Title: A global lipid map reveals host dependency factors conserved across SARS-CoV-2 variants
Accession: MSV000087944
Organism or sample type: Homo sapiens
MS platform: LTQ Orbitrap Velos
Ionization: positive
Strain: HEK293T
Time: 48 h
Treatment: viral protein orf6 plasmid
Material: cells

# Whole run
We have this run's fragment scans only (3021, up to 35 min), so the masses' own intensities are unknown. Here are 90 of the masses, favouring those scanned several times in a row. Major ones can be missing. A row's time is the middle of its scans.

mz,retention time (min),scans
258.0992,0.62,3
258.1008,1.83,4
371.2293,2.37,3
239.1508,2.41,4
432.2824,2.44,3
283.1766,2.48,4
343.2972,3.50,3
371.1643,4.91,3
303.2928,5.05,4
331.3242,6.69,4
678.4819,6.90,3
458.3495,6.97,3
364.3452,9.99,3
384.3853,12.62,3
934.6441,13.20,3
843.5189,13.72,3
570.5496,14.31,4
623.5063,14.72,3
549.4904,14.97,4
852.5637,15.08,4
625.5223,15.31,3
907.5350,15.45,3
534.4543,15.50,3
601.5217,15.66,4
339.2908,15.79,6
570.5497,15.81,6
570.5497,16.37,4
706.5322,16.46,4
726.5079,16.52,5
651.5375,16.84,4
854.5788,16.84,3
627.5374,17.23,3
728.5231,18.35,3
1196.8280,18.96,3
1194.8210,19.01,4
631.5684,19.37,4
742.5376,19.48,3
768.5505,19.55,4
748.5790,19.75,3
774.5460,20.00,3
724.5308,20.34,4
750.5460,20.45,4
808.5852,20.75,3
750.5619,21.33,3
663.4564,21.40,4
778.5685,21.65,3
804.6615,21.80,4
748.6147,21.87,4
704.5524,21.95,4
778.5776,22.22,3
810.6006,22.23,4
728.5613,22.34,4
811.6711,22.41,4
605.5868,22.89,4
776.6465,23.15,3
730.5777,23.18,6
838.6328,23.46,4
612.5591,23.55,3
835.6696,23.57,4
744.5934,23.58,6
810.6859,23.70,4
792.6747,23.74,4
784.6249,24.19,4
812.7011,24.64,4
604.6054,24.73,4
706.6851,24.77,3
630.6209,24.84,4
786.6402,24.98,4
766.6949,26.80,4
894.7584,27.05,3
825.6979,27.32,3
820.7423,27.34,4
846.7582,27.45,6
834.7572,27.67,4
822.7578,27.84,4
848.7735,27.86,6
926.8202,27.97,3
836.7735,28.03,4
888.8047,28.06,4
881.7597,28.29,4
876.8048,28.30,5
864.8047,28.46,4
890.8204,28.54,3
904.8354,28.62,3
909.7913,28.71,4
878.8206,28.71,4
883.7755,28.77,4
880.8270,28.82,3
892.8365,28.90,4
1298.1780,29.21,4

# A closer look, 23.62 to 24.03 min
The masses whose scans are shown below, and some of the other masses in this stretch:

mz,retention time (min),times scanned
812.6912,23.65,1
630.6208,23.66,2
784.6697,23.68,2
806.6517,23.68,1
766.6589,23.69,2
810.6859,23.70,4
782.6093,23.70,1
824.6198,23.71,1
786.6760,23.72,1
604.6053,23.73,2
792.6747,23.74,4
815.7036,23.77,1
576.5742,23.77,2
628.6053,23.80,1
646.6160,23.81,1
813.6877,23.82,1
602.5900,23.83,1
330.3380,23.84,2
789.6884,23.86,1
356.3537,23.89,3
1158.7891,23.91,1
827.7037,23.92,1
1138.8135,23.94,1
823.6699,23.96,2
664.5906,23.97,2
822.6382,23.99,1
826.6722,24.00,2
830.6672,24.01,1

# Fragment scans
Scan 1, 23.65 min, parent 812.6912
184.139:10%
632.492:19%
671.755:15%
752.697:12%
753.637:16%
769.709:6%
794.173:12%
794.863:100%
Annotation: Best ion formula, uncertain: C48H92NO8+. The selected precursor is its M+2 isotope peak.

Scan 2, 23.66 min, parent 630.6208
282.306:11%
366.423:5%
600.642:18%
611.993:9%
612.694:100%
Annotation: Composition C42H80NO2+; not identified further. A better scan would help confirm this. Some main peaks are unassigned, so the spectrum may be mixed.

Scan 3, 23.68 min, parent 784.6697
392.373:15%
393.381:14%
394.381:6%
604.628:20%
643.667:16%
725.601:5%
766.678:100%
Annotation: Best ion formula, uncertain: C46H90NO8+. Some main peaks are unassigned, so the spectrum may be mixed.

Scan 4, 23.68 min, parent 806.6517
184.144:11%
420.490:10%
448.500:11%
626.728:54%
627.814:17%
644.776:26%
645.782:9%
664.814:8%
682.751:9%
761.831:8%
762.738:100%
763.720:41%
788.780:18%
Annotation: Best ion formula, uncertain: C46H89NNaO8+. Another ion of the same compound would help confirm this.

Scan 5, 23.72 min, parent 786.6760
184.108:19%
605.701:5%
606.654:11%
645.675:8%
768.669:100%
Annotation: Best ion formula, uncertain: C46H90NO8+. The selected precursor is its M+2 isotope peak.

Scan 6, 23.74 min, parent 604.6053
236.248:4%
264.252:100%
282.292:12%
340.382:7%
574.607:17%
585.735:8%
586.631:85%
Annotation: Composition C40H78NO2+; not identified further. A better scan would help confirm this. Some main peaks are unassigned, so the spectrum may be mixed.

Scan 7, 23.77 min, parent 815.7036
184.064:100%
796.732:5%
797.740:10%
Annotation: Composition C47H96N2O6P+; not identified further.

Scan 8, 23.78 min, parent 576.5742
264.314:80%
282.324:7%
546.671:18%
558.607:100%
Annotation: Best ion formula, uncertain: C38H74NO2+. A better scan would help confirm this. Some main peaks are unassigned, so the spectrum may be mixed.

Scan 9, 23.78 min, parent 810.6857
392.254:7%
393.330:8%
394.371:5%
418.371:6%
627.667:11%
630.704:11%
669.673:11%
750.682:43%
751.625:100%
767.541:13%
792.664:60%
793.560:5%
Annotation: Best ion formula, uncertain: C48H92NO8+. A better scan would help confirm this.

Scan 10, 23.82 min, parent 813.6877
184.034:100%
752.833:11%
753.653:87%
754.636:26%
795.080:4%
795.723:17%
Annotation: Best ion formula, uncertain: C47H94N2O6P+. A better scan would help confirm this. Some main peaks are unassigned, so the spectrum may be mixed.

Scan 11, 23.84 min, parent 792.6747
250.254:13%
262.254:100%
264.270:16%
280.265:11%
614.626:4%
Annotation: Tentatively the lipid HexCer 42:2;O2 (C48H91NO8, [M+H-H2O]+). Confidence 0.61.
Annotated peaks:
- 614.626 = C42H80NO+
- 280.265 = C18H34NO+
- 264.270 = C18H34N+
- 262.254 = C18H32N+
- 250.254 = C17H32N+

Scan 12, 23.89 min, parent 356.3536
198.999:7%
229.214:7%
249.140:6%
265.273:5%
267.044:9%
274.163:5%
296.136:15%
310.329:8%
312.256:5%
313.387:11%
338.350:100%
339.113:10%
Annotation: Best ion formula, uncertain: C22H46NO2+. Some main peaks are unassigned, so the spectrum may be mixed.

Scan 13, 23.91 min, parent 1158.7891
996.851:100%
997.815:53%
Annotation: Best ion formula, uncertain: C60H113NNaO18+. Another ion of the same compound would help confirm this.

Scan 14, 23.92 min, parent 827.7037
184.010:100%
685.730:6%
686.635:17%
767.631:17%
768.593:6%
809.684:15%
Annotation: Best ion formula, uncertain: C48H96N2O6P+. A better scan would help confirm this. Some main peaks are unassigned, so the spectrum may be mixed.

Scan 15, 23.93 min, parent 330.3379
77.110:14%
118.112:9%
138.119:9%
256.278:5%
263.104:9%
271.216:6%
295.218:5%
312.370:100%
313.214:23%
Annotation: Best ion formula, uncertain: C20H44NO2+. Some main peaks are unassigned, so the spectrum may be mixed.

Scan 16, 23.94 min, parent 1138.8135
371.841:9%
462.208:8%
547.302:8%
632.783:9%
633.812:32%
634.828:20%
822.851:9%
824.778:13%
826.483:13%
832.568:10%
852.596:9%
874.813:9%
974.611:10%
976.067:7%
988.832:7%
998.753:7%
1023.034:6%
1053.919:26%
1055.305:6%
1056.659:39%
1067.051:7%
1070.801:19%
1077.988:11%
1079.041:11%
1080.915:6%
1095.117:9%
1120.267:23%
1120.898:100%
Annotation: Best ion formula, uncertain: C60H114NO18+. The selected precursor is its M+2 isotope peak.

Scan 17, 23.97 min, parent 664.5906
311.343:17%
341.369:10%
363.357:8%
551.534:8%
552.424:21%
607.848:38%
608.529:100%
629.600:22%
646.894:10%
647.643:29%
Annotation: Reads as inorganic or metal-containing ion. Confidence 0.65.

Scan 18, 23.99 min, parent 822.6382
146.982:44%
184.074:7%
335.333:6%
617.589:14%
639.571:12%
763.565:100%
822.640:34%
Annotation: C46H90NNaO7P+; most likely C46H90NO7P as [M+Na]+. No structure assigned. Confidence 0.74.
Annotated peaks:
- 822.640 = C46H90NNaO7P+ (precursor)
- 763.565 = C43H81NaO7P+ (C3H9N lost)
- 639.571 = C41H76NaO3+
- 617.589 = C41H77O3+
- 335.333 = C23H43O+
- 146.982 = C2H5NaO4P+

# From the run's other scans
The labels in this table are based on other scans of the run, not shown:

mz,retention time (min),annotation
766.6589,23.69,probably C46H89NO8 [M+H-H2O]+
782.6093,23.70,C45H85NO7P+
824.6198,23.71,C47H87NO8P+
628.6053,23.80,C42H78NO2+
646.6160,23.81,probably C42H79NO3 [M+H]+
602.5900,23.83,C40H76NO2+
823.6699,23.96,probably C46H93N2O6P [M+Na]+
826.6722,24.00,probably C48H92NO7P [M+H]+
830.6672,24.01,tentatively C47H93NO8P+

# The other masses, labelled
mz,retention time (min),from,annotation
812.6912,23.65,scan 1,perhaps an isotope peak of C48H92NO8+
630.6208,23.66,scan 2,probably C42H80NO2+ (the spectrum may be mixed)
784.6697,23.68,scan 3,tentatively C46H90NO8+ (the spectrum may be mixed)
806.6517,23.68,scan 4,tentatively C46H89NNaO8+
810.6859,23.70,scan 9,tentatively C48H92NO8+
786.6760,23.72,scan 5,perhaps an isotope peak of C46H90NO8+
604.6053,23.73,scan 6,probably C40H78NO2+ (the spectrum may be mixed)
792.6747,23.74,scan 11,"tentatively HexCer 42:2;O2, C48H91NO8 [M+H-H2O]+"
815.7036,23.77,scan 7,probably C47H96N2O6P+
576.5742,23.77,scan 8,tentatively C38H74NO2+ (the spectrum may be mixed)
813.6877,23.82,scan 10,tentatively C47H94N2O6P+ (the spectrum may be mixed)
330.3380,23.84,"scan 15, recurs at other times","tentatively C20H44NO2+ (the spectrum may be mixed) (perhaps background, or a peak's tail)"
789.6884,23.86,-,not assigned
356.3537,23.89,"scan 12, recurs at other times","tentatively C22H46NO2+ (the spectrum may be mixed) (perhaps background, or a peak's tail)"
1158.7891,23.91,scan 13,tentatively C60H113NNaO18+
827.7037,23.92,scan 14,tentatively C48H96N2O6P+ (the spectrum may be mixed)
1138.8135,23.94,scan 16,perhaps an isotope peak of C60H114NO18+
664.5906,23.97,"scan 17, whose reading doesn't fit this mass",not assigned
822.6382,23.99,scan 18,probably C46H90NO7P [M+Na]+